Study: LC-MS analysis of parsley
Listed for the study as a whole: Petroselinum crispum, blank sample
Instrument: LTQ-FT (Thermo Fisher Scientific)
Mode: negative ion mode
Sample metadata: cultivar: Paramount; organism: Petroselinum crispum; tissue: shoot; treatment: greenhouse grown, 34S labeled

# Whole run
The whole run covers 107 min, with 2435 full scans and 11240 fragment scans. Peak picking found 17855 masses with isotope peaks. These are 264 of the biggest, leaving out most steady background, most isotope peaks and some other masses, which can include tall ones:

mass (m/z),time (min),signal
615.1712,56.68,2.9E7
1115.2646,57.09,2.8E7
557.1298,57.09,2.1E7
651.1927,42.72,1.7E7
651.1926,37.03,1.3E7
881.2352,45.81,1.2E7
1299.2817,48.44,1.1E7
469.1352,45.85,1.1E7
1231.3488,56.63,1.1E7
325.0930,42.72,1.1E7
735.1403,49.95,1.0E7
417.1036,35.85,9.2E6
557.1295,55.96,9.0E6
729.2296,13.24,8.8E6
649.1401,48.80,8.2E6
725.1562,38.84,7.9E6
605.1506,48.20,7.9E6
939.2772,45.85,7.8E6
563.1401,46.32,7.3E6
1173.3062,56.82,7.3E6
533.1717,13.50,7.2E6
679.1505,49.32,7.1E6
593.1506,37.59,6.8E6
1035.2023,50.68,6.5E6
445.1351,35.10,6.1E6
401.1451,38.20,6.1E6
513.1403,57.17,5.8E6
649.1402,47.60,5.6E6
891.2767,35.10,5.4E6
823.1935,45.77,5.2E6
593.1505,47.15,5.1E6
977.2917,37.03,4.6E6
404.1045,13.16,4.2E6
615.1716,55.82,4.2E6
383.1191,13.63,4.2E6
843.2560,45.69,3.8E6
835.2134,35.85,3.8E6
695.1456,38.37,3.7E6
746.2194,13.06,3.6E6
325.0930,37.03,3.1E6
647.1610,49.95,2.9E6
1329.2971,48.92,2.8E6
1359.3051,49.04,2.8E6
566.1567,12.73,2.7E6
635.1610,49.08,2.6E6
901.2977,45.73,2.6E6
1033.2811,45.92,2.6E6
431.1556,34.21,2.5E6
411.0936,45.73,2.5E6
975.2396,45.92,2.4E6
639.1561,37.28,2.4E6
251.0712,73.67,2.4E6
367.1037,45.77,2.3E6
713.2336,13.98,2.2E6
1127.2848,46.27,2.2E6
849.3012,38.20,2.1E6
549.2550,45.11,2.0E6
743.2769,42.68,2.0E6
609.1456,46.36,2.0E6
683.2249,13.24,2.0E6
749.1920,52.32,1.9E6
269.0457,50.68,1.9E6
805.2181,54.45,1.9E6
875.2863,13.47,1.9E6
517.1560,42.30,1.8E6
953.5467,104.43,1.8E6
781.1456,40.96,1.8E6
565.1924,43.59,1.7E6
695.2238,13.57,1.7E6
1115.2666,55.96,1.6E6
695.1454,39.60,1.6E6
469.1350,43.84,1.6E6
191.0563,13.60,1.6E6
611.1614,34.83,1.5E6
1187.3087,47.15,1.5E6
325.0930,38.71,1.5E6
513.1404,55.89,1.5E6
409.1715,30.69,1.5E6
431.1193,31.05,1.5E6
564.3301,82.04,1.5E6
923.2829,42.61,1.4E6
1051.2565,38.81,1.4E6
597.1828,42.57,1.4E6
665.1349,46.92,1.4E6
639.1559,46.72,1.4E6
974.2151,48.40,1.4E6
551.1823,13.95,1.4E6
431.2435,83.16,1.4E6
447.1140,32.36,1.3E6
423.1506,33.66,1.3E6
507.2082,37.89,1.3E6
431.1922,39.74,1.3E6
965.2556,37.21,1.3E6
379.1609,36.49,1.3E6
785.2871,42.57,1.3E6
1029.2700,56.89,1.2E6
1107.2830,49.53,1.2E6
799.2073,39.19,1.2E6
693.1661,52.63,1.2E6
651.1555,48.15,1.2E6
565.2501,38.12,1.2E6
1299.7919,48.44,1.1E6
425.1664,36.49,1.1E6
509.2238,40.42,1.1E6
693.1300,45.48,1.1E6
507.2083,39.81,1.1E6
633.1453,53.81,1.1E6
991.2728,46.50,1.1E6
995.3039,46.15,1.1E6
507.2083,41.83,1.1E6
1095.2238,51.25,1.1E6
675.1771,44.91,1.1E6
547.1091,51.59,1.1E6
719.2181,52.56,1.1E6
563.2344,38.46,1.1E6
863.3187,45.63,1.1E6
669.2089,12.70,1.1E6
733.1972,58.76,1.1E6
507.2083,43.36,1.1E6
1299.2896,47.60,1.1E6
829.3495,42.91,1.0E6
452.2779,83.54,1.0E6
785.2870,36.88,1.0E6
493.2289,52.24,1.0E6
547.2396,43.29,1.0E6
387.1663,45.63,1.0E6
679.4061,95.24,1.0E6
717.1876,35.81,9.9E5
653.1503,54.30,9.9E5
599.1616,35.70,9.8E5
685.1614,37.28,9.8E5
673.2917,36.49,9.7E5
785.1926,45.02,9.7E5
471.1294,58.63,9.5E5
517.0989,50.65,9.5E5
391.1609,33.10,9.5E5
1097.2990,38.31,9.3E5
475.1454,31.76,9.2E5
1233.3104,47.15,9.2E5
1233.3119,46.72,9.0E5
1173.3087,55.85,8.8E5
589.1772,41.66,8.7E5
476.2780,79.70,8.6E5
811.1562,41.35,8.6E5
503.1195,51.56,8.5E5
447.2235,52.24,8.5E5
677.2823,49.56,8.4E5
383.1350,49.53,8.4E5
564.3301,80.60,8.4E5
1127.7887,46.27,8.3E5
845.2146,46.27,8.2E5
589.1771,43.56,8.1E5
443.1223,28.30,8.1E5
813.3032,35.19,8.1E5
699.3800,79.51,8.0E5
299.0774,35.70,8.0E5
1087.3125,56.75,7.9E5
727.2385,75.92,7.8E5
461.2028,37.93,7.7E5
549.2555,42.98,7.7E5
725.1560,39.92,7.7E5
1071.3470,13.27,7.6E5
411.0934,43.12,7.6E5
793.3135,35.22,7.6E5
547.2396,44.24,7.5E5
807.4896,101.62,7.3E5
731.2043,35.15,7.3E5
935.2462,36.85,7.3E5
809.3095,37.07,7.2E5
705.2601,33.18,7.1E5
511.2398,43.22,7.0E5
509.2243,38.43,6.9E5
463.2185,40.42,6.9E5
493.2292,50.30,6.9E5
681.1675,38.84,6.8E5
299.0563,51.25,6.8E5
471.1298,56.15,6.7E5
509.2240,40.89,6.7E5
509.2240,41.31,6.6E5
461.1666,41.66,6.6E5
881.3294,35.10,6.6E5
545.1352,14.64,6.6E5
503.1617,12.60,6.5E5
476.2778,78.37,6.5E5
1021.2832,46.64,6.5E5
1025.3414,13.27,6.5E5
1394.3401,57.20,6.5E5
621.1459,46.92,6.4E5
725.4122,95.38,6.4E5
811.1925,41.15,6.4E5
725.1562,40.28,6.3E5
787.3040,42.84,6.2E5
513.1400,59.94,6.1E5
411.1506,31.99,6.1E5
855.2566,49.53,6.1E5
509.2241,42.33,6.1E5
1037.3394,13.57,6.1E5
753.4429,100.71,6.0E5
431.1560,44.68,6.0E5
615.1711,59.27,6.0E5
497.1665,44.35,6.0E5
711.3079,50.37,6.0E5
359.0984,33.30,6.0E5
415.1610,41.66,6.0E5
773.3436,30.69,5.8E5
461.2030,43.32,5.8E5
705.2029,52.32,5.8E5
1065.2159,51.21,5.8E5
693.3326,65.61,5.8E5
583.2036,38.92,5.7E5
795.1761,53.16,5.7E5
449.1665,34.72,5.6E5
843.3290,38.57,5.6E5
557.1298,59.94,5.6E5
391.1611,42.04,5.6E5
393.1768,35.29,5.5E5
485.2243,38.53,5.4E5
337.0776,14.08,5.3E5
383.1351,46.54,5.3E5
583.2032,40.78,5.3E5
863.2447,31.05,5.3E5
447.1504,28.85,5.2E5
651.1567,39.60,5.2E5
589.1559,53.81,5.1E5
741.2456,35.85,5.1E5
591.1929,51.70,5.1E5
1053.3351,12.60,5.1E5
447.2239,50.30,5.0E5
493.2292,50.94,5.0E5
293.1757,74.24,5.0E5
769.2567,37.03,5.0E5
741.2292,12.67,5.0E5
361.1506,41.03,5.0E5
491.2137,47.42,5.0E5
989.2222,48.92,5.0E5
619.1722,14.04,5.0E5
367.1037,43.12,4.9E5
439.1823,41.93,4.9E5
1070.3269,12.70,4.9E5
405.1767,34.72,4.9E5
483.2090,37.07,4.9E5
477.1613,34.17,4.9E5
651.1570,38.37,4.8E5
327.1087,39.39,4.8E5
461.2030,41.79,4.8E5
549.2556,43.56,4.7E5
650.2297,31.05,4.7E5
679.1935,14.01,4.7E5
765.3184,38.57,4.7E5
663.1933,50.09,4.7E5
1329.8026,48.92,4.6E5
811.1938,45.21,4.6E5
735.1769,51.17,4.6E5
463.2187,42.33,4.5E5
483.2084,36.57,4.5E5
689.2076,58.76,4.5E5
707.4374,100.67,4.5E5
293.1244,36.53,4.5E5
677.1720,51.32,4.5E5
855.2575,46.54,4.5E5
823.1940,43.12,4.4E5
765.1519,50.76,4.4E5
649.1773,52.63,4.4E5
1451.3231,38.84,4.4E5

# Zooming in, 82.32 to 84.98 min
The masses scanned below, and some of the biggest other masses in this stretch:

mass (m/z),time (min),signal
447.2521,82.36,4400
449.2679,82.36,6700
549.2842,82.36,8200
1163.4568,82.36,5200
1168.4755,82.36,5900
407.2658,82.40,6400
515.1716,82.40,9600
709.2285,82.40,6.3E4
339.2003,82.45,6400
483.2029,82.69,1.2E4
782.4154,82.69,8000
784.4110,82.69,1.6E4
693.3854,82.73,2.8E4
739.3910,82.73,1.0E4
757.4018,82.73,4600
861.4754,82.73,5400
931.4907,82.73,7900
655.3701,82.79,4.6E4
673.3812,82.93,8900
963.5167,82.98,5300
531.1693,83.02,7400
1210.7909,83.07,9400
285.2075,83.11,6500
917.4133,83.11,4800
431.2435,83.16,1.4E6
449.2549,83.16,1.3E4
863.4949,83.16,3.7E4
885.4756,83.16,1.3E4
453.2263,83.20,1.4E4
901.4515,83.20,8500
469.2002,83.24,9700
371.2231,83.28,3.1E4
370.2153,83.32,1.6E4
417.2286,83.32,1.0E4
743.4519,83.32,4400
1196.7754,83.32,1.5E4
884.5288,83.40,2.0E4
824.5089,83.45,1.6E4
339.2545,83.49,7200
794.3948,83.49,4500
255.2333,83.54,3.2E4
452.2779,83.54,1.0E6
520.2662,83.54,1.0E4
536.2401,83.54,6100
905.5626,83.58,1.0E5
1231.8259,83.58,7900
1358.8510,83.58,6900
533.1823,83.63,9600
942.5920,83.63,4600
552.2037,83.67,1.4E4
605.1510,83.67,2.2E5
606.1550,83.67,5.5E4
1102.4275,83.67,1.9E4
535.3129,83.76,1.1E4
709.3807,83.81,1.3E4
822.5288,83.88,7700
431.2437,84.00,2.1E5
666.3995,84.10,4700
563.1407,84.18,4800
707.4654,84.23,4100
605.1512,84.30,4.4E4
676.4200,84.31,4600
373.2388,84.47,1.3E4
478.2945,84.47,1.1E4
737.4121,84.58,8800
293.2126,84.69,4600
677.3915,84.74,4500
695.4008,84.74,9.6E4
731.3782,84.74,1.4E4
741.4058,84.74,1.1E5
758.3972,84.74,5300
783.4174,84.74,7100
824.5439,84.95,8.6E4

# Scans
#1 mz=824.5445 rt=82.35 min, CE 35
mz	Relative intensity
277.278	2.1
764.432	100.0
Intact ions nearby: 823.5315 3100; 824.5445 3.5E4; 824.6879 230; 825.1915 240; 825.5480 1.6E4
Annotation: Tentative composition C45H79NO10P-. A better scan would help confirm this. Some main peaks are unassigned, so the spectrum may be mixed.

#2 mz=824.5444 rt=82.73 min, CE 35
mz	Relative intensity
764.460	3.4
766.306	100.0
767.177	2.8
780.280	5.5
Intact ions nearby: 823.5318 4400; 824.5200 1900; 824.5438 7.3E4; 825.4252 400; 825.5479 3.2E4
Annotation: Tentative composition C45H79NO10P-. Some main peaks are unassigned, so the spectrum may be mixed.

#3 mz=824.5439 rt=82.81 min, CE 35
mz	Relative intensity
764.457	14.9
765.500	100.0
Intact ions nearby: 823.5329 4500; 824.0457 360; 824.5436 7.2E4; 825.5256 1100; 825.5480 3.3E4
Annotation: Tentative composition C45H79NO10P-. A better scan would help confirm this.

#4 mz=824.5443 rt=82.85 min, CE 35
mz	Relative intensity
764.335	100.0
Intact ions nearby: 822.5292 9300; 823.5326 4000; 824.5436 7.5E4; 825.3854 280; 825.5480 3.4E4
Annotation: Tentative composition C45H79NO10P-. Some main peaks are unassigned, so the spectrum may be mixed.

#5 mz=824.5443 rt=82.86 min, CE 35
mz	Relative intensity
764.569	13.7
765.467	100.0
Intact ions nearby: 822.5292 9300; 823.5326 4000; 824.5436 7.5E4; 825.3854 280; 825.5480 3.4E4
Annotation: Tentative composition C45H79NO10P-. A better scan would help confirm this.

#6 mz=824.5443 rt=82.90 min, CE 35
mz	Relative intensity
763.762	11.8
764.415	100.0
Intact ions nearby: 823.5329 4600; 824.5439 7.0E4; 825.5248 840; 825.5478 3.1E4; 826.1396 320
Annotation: Tentative composition C45H79NO10P-. A better scan would help confirm this. Some main peaks are unassigned, so the spectrum may be mixed.

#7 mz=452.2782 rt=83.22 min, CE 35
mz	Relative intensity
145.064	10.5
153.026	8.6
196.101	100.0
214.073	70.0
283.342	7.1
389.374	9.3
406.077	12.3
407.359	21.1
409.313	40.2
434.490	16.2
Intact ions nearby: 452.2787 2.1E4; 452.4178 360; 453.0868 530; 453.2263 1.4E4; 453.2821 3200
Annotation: Tentative composition C21H43NO7P-. A better scan would help confirm this.

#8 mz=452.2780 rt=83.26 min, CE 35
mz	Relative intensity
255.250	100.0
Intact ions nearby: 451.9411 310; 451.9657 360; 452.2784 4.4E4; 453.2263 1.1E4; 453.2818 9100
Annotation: Tentative composition C21H43NO7P-. A better scan would help confirm this.

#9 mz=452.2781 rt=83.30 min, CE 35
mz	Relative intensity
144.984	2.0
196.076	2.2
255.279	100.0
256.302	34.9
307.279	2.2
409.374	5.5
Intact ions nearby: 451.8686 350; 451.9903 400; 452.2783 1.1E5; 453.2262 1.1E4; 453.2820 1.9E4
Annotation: Tentative composition C21H43NO7P-. A better scan would help confirm this.

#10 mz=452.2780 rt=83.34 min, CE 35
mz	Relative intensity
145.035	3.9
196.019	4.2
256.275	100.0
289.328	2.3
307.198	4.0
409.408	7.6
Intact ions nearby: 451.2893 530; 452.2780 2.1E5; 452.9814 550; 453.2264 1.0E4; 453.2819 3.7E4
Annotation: Tentative composition C21H43NO7P-. A better scan would help confirm this.

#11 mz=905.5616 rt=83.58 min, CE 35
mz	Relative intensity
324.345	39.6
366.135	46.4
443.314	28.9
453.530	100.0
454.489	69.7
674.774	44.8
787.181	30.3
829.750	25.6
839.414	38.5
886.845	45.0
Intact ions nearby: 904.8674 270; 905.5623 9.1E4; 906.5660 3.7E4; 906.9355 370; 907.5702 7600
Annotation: Tentative composition C42H87N2O14P2-. Another ion of the same compound would help confirm this. Some main peaks are unassigned, so the spectrum may be mixed.

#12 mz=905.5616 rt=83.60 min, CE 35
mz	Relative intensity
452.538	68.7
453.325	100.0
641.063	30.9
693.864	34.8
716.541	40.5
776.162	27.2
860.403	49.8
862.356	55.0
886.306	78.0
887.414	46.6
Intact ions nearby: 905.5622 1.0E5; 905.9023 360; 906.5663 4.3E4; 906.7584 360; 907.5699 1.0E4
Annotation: Tentative composition C42H87N2O14P2-. Another ion of the same compound would help confirm this. Some main peaks are unassigned, so the spectrum may be mixed.

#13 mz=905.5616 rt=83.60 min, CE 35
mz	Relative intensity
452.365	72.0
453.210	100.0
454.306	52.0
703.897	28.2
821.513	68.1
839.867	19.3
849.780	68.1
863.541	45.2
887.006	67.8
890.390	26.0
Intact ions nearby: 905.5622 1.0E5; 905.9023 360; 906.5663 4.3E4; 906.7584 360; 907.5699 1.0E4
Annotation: Tentative composition C42H87N2O14P2-. Another ion of the same compound would help confirm this.

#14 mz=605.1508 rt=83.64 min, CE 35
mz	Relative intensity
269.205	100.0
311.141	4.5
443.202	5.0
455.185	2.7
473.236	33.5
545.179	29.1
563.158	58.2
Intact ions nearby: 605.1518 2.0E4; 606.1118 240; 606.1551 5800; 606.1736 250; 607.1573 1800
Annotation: Tentative composition C28H29O15-. A better scan would help confirm this. Some main peaks are unassigned, so the spectrum may be mixed.

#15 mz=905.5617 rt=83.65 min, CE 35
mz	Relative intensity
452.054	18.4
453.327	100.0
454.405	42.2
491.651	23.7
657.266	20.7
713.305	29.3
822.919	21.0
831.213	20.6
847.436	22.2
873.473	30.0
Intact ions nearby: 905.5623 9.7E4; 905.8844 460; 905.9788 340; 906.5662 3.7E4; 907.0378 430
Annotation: Tentative composition C42H87N2O14P2-. Another ion of the same compound would help confirm this. Some main peaks are unassigned, so the spectrum may be mixed.

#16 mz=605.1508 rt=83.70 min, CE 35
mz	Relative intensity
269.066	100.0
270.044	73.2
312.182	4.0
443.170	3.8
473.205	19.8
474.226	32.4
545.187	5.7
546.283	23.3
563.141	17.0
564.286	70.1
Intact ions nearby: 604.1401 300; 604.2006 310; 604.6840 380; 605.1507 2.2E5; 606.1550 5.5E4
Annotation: Tentative composition C28H29O15-. A better scan would help confirm this. Some main peaks are unassigned, so the spectrum may be mixed.

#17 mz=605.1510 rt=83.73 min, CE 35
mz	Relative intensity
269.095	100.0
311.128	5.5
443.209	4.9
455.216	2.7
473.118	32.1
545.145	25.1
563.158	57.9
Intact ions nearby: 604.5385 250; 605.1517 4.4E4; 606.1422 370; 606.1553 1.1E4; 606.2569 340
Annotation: Tentative composition C28H29O15-. A better scan would help confirm this. Some main peaks are unassigned, so the spectrum may be mixed.

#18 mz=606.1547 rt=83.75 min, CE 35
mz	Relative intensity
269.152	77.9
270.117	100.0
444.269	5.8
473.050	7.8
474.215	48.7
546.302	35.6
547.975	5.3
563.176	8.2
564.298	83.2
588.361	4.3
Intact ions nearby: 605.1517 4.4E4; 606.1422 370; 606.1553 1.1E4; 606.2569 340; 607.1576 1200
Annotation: Tentative composition C28H29O15-. What was isolated is the M+1 isotope of that ion.

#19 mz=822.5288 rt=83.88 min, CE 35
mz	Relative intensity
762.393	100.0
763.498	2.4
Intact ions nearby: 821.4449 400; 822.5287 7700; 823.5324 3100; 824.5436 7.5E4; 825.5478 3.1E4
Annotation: Tentative composition C45H77NO10P-. Some main peaks are unassigned, so the spectrum may be mixed.

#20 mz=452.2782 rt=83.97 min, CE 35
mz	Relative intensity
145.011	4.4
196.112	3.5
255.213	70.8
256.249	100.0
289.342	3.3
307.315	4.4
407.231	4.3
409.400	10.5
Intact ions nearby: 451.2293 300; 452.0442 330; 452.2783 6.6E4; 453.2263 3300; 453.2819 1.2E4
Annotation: Tentative composition C21H43NO7P-.

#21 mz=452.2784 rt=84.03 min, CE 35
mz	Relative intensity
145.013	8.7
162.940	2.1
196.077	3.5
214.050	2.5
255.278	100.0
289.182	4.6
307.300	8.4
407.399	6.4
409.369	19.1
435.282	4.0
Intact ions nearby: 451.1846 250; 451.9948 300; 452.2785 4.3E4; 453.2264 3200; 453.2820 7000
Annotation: Tentative composition C21H43NO7P-. A better scan would help confirm this.

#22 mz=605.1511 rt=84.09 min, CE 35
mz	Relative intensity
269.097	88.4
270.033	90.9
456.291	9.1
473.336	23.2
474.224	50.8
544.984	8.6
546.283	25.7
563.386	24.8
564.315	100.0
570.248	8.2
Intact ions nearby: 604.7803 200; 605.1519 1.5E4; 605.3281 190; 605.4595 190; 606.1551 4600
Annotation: Tentative composition C28H29O15-. Some main peaks are unassigned, so the spectrum may be mixed.

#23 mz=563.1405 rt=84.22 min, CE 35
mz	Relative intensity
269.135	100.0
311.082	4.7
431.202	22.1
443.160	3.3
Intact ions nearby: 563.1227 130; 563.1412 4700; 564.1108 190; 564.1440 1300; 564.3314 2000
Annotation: Ion formula C26H27O14-; adduct and structure open. A better scan would help confirm this.

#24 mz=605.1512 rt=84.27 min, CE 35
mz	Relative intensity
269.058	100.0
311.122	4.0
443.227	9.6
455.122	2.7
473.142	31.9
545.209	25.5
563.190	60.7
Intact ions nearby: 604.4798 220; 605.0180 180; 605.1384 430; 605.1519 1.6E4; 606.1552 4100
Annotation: Tentative composition C28H29O15-. A better scan would help confirm this.

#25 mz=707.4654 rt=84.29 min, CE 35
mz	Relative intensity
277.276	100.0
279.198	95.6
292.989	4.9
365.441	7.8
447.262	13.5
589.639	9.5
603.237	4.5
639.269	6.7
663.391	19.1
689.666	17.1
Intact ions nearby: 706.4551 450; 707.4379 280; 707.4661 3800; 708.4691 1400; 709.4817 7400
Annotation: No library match. Ranked ion formulas (unconfirmed): C42H63N2O7-, score 0.12.

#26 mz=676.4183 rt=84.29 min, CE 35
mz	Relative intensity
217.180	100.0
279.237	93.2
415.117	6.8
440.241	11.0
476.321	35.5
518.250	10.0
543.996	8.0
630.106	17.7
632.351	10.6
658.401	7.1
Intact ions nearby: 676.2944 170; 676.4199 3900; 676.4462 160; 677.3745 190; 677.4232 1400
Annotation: A weak lead: PE 28:2, C33H62NO8P, [M+HCOO]-.

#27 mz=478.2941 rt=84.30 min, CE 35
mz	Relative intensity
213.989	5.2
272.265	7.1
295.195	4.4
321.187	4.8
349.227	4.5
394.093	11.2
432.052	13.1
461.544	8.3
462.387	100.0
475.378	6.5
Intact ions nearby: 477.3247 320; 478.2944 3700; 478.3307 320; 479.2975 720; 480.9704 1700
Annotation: Tentative composition C23H45NO7P-. Some main peaks are unassigned, so the spectrum may be mixed.

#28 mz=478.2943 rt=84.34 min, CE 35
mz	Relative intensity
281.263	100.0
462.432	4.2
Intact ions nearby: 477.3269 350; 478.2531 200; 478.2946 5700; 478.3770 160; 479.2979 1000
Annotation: Tentative composition C23H45NO7P-. A better scan would help confirm this.

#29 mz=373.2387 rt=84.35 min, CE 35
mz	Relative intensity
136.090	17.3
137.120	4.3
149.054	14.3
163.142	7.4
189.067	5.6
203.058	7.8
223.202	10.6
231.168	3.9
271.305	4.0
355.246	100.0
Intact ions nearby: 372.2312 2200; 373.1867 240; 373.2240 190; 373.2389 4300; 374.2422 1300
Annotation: Tentative composition C23H33O4-. A better scan would help confirm this. Some main peaks are unassigned, so the spectrum may be mixed.

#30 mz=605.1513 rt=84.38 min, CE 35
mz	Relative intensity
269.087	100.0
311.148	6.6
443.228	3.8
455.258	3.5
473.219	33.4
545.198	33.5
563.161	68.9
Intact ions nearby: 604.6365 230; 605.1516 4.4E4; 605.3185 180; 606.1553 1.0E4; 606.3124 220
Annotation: Ion formula C28H29O15-; adduct and structure open. A better scan would help confirm this. Some main peaks are unassigned, so the spectrum may be mixed.

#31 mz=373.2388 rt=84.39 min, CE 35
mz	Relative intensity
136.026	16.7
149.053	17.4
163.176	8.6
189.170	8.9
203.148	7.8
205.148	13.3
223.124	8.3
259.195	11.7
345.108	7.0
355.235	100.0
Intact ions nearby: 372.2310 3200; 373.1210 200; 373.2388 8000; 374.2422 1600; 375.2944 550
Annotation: Tentative composition C23H33O4-. Some main peaks are unassigned, so the spectrum may be mixed.

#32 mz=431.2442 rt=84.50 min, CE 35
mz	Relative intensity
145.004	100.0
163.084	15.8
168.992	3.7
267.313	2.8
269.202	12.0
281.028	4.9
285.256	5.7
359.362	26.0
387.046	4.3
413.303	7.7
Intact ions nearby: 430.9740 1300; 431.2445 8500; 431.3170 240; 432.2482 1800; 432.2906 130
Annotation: Ion formula C25H35O6-; adduct and structure open. A better scan would help confirm this. Some main peaks are unassigned, so the spectrum may be mixed.

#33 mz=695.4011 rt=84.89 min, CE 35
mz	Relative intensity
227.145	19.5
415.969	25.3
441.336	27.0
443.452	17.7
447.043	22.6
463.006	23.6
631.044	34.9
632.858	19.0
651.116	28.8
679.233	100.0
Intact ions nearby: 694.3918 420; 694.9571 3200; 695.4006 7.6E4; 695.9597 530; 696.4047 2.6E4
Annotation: Tentative composition C37H59O12-. Some main peaks are unassigned, so the spectrum may be mixed.

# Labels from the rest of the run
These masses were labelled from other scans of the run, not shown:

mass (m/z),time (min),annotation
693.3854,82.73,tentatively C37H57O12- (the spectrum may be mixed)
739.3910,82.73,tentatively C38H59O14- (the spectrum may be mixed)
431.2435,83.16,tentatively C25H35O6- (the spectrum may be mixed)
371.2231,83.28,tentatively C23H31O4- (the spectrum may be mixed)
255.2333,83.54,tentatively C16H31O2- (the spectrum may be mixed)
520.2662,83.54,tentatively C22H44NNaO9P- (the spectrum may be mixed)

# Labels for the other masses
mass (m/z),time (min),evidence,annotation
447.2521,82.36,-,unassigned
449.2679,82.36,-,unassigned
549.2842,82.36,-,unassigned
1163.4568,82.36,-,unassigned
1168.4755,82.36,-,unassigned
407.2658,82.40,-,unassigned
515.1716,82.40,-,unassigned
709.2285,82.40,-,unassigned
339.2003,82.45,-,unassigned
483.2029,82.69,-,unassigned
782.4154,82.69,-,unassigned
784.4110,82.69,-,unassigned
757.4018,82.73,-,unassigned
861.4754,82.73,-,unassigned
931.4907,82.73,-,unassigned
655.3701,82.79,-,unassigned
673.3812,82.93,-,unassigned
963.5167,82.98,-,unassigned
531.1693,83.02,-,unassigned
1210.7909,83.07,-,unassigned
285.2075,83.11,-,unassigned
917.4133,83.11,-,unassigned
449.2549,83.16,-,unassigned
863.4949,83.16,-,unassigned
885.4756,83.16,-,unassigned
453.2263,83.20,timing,probably [M-H+CH3COONa]- of the molecule that gives 371.2231 (tentatively C23H32O4)
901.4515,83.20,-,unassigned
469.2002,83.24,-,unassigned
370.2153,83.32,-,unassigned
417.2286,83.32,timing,probably [M+HCOO]- of the molecule that gives 371.2231 (tentatively C23H32O4)
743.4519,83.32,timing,probably [2M-H]- of the molecule that gives 371.2231 (tentatively C23H32O4)
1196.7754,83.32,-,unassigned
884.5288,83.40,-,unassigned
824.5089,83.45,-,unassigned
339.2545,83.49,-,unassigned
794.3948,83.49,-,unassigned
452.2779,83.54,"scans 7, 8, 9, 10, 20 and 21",tentatively C21H43NO7P-
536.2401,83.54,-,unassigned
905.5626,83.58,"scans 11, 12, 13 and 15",tentatively C42H87N2O14P2- (the spectrum may be mixed)
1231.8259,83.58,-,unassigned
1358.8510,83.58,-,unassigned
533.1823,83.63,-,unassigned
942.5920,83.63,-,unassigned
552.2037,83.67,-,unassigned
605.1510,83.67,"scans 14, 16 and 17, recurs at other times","tentatively C28H29O15- (the spectrum may be mixed) (perhaps background, or a peak's tail)"
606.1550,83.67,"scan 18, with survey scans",probably an isotope peak of 605.1510
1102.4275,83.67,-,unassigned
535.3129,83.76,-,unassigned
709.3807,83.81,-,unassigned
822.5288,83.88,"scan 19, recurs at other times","tentatively C45H77NO10P- (the spectrum may be mixed) (perhaps background, or a peak's tail)"
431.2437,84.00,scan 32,probably C25H35O6- (the spectrum may be mixed)
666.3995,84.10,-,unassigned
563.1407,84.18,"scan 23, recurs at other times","probably C26H27O14- (perhaps background, or a peak's tail)"
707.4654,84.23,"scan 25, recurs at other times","unassigned (perhaps background, or a peak's tail)"
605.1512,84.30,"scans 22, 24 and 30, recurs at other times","tentatively C28H29O15- (the spectrum may be mixed) (perhaps background, or a peak's tail)"
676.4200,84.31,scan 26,"tentatively PE 28:2, C33H62NO8P [M+HCOO]-"
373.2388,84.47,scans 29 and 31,tentatively C23H33O4- (the spectrum may be mixed)
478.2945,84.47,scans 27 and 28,tentatively C23H45NO7P- (the spectrum may be mixed)
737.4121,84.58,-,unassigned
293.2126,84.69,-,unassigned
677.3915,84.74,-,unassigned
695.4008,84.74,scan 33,"tentatively C37H59O12- (the spectrum may be mixed), which with 741.4058, 731.3782 and 758.3972 fits [M-H]- of C37H60O12"
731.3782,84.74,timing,probably [M+Cl]- of the molecule that gives 695.4008 (tentatively C37H60O12)
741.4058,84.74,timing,probably [M+HCOO]- of the molecule that gives 695.4008 (tentatively C37H60O12)
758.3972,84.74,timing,probably [M+NO3]- of the molecule that gives 695.4008 (tentatively C37H60O12)
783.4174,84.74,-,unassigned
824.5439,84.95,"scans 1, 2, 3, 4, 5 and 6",tentatively C45H79NO10P- (the spectrum may be mixed)

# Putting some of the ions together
- At 83.28 min, 4 masses probably come from one molecule, C23H32O4: 371.2231 [M-H]-, 417.2286 [M+HCOO]-, 453.2263 [M-H+CH3COONa]- and 743.4519 [2M-H]-.
- At 84.74 min, 4 masses probably come from one molecule, C37H60O12: 695.4008 [M-H]-, 741.4058 [M+HCOO]-, 731.3782 [M+Cl]- and 758.3972 [M+NO3]-.